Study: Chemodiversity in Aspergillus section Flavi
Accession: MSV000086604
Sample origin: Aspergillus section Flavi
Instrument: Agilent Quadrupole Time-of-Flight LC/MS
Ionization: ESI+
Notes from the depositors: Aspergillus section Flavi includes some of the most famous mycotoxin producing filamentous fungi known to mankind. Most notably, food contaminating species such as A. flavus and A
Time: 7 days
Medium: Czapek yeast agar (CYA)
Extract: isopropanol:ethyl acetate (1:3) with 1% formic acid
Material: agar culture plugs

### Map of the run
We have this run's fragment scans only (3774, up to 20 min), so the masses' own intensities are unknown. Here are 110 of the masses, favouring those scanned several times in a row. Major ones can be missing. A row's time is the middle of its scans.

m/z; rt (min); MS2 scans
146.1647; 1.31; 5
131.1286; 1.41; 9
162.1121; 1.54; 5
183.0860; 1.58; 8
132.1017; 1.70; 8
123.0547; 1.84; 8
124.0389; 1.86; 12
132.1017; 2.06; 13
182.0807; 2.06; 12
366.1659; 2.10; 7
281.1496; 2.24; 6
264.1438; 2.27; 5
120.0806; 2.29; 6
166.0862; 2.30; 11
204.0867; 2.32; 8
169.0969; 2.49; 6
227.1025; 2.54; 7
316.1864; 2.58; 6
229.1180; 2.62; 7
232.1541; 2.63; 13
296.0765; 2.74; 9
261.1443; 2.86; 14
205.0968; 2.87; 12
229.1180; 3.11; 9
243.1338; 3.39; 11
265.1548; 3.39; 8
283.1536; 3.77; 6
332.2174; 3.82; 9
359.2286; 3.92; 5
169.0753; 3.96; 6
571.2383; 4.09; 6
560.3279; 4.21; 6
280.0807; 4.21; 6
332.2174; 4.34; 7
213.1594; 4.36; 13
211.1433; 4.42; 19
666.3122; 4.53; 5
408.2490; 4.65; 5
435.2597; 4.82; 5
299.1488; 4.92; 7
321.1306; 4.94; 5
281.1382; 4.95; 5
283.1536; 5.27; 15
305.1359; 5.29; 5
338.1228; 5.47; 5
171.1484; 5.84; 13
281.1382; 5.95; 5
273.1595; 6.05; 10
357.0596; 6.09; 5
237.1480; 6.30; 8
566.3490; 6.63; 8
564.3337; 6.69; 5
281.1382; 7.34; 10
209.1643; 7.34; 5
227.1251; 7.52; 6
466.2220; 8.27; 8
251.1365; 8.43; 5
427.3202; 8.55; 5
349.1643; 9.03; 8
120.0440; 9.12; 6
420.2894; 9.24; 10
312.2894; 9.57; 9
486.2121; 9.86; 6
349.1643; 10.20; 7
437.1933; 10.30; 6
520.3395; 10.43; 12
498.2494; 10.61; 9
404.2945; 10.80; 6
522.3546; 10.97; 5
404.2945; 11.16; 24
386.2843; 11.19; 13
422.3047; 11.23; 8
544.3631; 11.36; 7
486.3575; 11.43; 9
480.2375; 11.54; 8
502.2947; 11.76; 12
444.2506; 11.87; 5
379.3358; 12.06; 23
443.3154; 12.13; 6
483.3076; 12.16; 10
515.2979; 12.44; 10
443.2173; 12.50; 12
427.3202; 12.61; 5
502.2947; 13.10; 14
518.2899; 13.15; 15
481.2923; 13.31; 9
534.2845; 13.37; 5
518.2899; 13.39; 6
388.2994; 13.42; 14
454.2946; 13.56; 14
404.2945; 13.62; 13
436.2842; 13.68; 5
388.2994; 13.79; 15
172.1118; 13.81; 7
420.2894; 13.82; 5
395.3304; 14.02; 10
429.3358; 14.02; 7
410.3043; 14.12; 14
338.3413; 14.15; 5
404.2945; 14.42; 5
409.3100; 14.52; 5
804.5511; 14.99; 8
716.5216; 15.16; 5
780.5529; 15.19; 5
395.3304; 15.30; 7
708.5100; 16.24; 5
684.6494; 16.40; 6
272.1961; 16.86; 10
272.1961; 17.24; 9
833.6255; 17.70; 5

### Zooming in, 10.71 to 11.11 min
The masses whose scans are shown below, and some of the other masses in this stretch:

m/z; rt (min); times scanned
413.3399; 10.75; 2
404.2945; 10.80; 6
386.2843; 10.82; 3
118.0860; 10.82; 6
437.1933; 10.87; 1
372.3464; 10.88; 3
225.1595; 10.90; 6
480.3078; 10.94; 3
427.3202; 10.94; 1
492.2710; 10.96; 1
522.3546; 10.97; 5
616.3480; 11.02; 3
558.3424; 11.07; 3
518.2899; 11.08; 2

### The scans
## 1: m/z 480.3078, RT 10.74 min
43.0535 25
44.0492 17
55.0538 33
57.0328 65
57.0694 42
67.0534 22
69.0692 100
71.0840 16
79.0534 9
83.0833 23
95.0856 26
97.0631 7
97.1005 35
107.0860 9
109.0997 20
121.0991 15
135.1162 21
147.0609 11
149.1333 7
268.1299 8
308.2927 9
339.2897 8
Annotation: Likely the lipid LPE 18:1 (C23H46NO7P, [M+H]+).
Peak formulas, by exact mass: 339.2897 C21H39O3+; 308.2927 C20H38NO+; 268.1299 C10H23NO5P+; 135.1162 C10H15+; 107.0860 C8H11+; 97.1005 C7H13+; 95.0856 C7H11+; 79.0534 C6H7+; 69.0692 C5H9+; 67.0534 C5H7+; 57.0694 C4H9+; 57.0328 C3H5O+; 55.0538 C4H7+; 44.0492 C2H6N+; 43.0535 C3H7+

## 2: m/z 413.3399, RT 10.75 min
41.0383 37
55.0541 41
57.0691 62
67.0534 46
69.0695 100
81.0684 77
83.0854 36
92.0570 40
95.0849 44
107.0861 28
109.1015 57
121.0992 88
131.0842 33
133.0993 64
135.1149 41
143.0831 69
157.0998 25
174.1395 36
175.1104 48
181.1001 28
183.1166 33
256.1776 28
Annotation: Ion C28H45O2+, likely [M+H]+ of C28H44O2; structure open.

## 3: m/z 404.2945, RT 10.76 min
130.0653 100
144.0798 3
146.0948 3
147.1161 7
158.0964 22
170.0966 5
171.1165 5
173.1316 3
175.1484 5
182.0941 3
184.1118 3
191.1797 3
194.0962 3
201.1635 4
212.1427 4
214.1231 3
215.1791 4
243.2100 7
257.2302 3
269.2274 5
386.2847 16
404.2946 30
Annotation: Ion formula C28H38NO+; adduct and structure open.
Peak formulas, by exact mass: 404.2946 precursor; 386.2847 C28H36N+ loss of H2O; 243.2100 C18H27+; 201.1635 C15H21+; 175.1484 C13H19+; 171.1165 C13H15+; 170.0966 C12H12N+; 158.0964 C11H12N+; 147.1161 C11H15+; 130.0653 C9H8N+

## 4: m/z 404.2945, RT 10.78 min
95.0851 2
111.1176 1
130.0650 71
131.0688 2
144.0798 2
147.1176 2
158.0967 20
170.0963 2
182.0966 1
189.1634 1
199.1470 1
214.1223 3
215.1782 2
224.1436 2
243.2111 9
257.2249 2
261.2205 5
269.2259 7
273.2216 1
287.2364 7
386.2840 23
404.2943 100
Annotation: Ion formula C28H38NO+; adduct and structure open.
Peak formulas, by exact mass: 404.2943 precursor; 386.2840 C28H36N+ loss of H2O; 287.2364 C20H31O+; 269.2259 C20H29+; 261.2205 C18H29O+; 243.2111 C18H27+; 214.1223 C14H16NO+; 158.0967 C11H12N+; 130.0650 C9H8N+

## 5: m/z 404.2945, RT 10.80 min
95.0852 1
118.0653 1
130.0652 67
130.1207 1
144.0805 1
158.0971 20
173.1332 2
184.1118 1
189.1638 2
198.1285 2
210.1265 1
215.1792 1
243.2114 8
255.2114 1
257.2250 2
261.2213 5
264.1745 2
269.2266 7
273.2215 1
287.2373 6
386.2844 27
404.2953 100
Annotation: Ion C28H38NO+, likely [M+H]+ of C28H37NO; structure open.
Peak formulas, by exact mass: 404.2953 precursor; 386.2844 C28H36N+ loss of H2O; 287.2373 C20H31O+; 269.2266 C20H29+; 261.2213 C18H29O+; 243.2114 C18H27+; 130.0652 C9H8N+

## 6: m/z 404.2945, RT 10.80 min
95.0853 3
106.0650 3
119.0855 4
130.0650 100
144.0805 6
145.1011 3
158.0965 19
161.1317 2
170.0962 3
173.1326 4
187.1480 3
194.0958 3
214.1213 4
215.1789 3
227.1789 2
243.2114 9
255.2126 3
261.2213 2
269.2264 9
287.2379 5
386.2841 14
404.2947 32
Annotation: Ion formula C28H38NO+; adduct and structure open.
Peak formulas, by exact mass: 404.2947 precursor; 386.2841 C28H36N+ loss of H2O; 287.2379 C20H31O+; 269.2264 C20H29+; 243.2114 C18H27+; 158.0965 C11H12N+; 144.0805 C10H10N+; 130.0650 C9H8N+

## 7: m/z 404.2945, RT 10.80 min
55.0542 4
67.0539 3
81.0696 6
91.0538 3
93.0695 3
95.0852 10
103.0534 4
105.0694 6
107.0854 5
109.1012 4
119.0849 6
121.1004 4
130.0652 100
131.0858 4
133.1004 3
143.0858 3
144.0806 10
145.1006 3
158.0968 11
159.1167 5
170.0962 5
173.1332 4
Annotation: Ion C28H38NO+, likely [M+H]+ of C28H37NO; structure open.
Peak formulas, by exact mass: 170.0962 C12H12N+; 159.1167 C12H15+; 158.0968 C11H12N+; 144.0806 C10H10N+; 131.0858 C10H11+; 130.0652 C9H8N+; 121.1004 C9H13+; 119.0849 C9H11+; 107.0854 C8H11+; 105.0694 C8H9+; 95.0852 C7H11+; 81.0696 C6H9+; 55.0542 C4H7+

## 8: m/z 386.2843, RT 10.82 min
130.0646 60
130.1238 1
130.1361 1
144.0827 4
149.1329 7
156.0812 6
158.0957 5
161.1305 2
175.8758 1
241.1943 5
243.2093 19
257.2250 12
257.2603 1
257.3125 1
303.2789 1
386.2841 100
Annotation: Ion formula C28H36N+; adduct and structure open. Another ion of the same compound would help confirm this.
Peak formulas, by exact mass: 386.2841 precursor; 257.2250 C19H29+; 243.2093 C18H27+; 241.1943 C18H25+; 158.0957 C11H12N+; 156.0812 C11H10N+; 149.1329 C11H17+; 130.0646 C9H8N+

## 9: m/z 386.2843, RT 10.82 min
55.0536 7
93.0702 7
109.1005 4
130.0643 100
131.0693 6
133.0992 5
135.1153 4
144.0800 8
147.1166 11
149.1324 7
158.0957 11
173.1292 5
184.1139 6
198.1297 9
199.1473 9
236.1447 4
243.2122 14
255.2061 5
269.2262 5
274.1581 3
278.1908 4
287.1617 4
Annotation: Ion formula C28H36N+; adduct and structure open. Another ion of the same compound would help confirm this.
Peak formulas, by exact mass: 278.1908 C20H24N+; 269.2262 C20H29+; 199.1473 C15H19+; 158.0957 C11H12N+; 149.1324 C11H17+; 147.1166 C11H15+; 144.0800 C10H10N+; 130.0643 C9H8N+; 93.0702 C7H9+; 55.0536 C4H7+

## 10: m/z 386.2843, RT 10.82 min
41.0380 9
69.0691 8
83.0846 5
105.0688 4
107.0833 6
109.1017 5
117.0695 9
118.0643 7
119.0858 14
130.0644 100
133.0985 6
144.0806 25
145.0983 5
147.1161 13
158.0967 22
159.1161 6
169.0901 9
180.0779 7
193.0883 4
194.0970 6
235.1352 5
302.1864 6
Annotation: Ion formula C28H36N+; adduct and structure open. Another ion of the same compound would help confirm this.
Peak formulas, by exact mass: 194.0970 C14H12N+; 159.1161 C12H15+; 158.0967 C11H12N+; 147.1161 C11H15+; 144.0806 C10H10N+; 130.0644 C9H8N+; 119.0858 C9H11+; 118.0643 C8H8N+; 117.0695 C9H9+; 109.1017 C8H13+; 105.0688 C8H9+; 83.0846 C6H11+; 69.0691 C5H9+; 41.0380 C3H5+

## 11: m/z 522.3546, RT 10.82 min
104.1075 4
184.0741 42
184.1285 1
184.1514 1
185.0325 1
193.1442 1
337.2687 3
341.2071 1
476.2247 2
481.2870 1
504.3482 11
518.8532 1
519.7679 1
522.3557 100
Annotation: LPC 18:1, C26H52NO7P, [M+H]+; lysophosphatidylcholine by its class-specific fragments.
Peak formulas, by exact mass: 522.3557 precursor; 104.1075 C5H14NO+

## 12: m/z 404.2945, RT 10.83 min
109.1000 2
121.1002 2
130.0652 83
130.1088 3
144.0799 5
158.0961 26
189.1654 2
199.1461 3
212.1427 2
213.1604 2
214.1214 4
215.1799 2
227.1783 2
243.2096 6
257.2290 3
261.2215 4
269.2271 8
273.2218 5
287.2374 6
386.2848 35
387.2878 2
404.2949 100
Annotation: Ion C28H38NO+, likely [M+H]+ of C28H37NO; structure open.
Peak formulas, by exact mass: 404.2949 precursor; 386.2848 C28H36N+ loss of H2O; 287.2374 C20H31O+; 273.2218 C19H29O+; 269.2271 C20H29+; 261.2215 C18H29O+; 243.2096 C18H27+; 214.1214 C14H16NO+; 158.0961 C11H12N+; 144.0799 C10H10N+; 130.0652 C9H8N+

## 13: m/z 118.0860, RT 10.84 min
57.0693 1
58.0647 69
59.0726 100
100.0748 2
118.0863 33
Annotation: Ion formula C5H12NO2+; adduct and structure open.
Peak formulas, by exact mass: 118.0863 precursor; 58.0647 C3H8N+ loss of C2H4O2

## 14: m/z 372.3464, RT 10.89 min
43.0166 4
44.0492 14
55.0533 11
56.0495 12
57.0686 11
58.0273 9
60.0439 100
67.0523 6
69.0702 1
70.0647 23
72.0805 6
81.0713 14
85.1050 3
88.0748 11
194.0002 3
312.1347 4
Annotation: Ion C22H46NO3+, likely [M+H]+ of C22H45NO3; structure open.
Peak formulas, by exact mass: 88.0748 C4H10NO+; 72.0805 C4H10N+; 70.0647 C4H8N+; 60.0439 C2H6NO+; 56.0495 C3H6N+; 55.0533 C4H7+; 44.0492 C2H6N+

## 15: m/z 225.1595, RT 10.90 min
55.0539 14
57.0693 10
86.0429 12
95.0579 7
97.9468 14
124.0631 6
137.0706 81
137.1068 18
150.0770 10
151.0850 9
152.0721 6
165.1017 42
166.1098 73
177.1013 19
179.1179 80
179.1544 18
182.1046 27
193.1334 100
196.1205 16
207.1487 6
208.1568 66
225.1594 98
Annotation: Ion formula C12H21N2O2+; adduct and structure open.
Peak formulas, by exact mass: 225.1594 precursor; 208.1568 C12H20N2O+•; 207.1487 C12H19N2O+ loss of H2O; 196.1205 C10H16N2O2+•; 193.1334 C11H17N2O+ loss of CH4O; 182.1046 C9H14N2O2+•; 179.1544 C11H19N2+ loss of CH2O2; 179.1179 C10H15N2O+ loss of C2H6O; 177.1013 C10H13N2O+; 166.1098 C9H14N2O+•; 165.1017 C9H13N2O+ loss of C3H8O; 137.1068 C8H13N2+ loss of C4H8O2; 137.0706 C7H9N2O+ loss of C5H12O; 57.0693 C4H9+; 55.0539 C4H7+

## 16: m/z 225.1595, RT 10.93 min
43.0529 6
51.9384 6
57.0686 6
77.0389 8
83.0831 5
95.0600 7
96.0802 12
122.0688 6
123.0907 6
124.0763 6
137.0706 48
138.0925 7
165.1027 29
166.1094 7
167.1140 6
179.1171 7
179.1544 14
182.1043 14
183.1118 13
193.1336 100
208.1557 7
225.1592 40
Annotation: Ion formula C12H21N2O2+; adduct and structure open. Likely class: Diazines.
Peak formulas, by exact mass: 225.1592 precursor; 193.1336 C11H17N2O+ loss of CH4O; 183.1118 C9H15N2O2+ loss of C3H6; 182.1043 C9H14N2O2+•; 179.1544 C11H19N2+ loss of CH2O2; 179.1171 C10H15N2O+ loss of C2H6O; 165.1027 C9H13N2O+ loss of C3H8O; 137.0706 C7H9N2O+ loss of C5H12O; 124.0763 C7H10NO+; 123.0907 C7H11N2+; 96.0802 C6H10N+; 95.0600 C5H7N2+; 77.0389 C6H5+

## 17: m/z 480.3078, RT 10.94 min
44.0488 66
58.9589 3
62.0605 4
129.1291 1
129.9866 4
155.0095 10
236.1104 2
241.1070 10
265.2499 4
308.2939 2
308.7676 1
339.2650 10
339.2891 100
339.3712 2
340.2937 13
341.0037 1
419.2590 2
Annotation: LPE 18:1, C23H46NO7P, [M+H]+; lysophosphatidylethanolamine by its class-specific fragments.
Peak formulas, by exact mass: 339.2891 C21H39O3+; 339.2650 C17H40O4P+; 155.0095 C3H8O5P+; 44.0488 C2H6N+

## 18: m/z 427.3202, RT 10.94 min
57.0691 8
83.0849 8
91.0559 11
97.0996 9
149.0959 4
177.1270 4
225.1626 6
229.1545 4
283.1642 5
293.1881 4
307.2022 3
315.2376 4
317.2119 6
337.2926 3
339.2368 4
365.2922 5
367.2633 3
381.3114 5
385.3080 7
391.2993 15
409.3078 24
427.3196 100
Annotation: Ion formula C28H43O3+; adduct and structure open.
Peak formulas, by exact mass: 427.3196 precursor; 409.3078 C28H41O2+ loss of H2O; 391.2993 C28H39O+ loss of 2 H2O; 385.3080 C26H41O2+ loss of C2H2O; 367.2633 C25H35O2+ loss of C3H8O; 317.2119 C20H29O3+; 225.1626 C17H21+; 177.1270 C12H17O+; 149.0959 C10H13O+; 83.0849 C6H11+; 57.0691 C4H9+

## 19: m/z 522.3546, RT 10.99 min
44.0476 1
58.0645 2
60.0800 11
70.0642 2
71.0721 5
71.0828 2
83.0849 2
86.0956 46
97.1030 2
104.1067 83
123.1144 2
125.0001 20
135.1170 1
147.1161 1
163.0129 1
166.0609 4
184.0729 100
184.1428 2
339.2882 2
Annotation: Fragments are those of a lysophosphatidylcholine. Mass fits LPC 18:1, C26H52NO7P, as [M+H]+. Double-bond position and branching are not determined.
Peak formulas, by exact mass: 184.0729 C5H15NO4P+; 125.0001 C2H6O4P+; 104.1067 C5H14NO+; 86.0956 C5H12N+; 60.0800 C3H10N+

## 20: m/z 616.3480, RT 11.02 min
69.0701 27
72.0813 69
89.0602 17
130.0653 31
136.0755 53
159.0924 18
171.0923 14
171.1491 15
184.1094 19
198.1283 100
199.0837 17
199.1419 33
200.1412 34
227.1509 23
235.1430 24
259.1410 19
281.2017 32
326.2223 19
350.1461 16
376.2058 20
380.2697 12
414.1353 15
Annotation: Best ion formula, uncertain: C35H46N5O5+. A better scan would help confirm this.
Peak formulas, by exact mass: 380.2697 C24H34N3O+; 376.2058 C28H26N+; 350.1461 C15H20N5O5+; 326.2223 C20H28N3O+; 281.2017 C19H25N2+; 235.1430 C13H19N2O2+; 198.1283 C14H16N+; 171.1491 C9H19N2O+; 136.0755 C8H10NO+; 130.0653 C9H8N+; 72.0813 C4H10N+; 69.0701 C5H9+

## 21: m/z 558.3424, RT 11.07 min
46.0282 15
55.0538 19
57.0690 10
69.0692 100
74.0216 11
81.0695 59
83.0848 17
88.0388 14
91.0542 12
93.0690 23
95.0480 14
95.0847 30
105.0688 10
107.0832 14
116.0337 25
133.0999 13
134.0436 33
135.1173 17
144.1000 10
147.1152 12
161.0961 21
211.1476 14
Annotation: Best ion formula, uncertain: C32H48NO7+. A better scan would help confirm this.
Peak formulas, by exact mass: 211.1476 C16H19+; 161.0961 C11H13O+; 135.1173 C10H15+; 134.0436 C4H8NO4+; 116.0337 C4H6NO3+; 105.0688 C8H9+; 95.0847 C7H11+; 95.0480 C6H7O+; 93.0690 C7H9+; 91.0542 C7H7+; 88.0388 C3H6NO2+; 83.0848 C6H11+; 81.0695 C6H9+; 69.0692 C5H9+; 57.0690 C4H9+; 55.0538 C4H7+; 46.0282 CH4NO+

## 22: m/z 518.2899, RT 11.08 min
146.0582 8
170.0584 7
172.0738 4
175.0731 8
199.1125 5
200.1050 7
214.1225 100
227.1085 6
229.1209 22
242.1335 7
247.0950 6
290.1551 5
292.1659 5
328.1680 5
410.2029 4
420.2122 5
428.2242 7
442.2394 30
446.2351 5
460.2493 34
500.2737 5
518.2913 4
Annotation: Ion formula C32H40NO5+; adduct and structure open. A better scan would help confirm this.
Peak formulas, by exact mass: 518.2913 precursor; 460.2493 C29H34NO4+ loss of C3H6O; 328.1680 C23H22NO+; 247.0950 C14H15O4+; 229.1209 C15H17O2+; 214.1225 C14H16NO+

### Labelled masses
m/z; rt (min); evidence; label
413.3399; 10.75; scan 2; probably C28H44O2 [M+H]+
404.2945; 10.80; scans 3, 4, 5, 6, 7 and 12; probably C28H37NO [M+H]+
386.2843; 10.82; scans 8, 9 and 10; probably C28H36N+
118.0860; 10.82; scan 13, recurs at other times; C5H12NO2+ (perhaps background, or a peak's tail)
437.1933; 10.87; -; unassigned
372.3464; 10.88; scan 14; probably C22H45NO3 [M+H]+
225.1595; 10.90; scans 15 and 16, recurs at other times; C12H21N2O2+ (perhaps background, or a peak's tail)
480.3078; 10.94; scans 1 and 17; likely LPE 18:1, C23H46NO7P [M+H]+
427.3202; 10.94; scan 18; C28H43O3+
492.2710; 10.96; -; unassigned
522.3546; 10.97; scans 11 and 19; LPC 18:1, C26H52NO7P [M+H]+
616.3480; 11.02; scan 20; tentatively C35H46N5O5+
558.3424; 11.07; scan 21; tentatively C32H48NO7+
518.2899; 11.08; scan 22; probably C32H40NO5+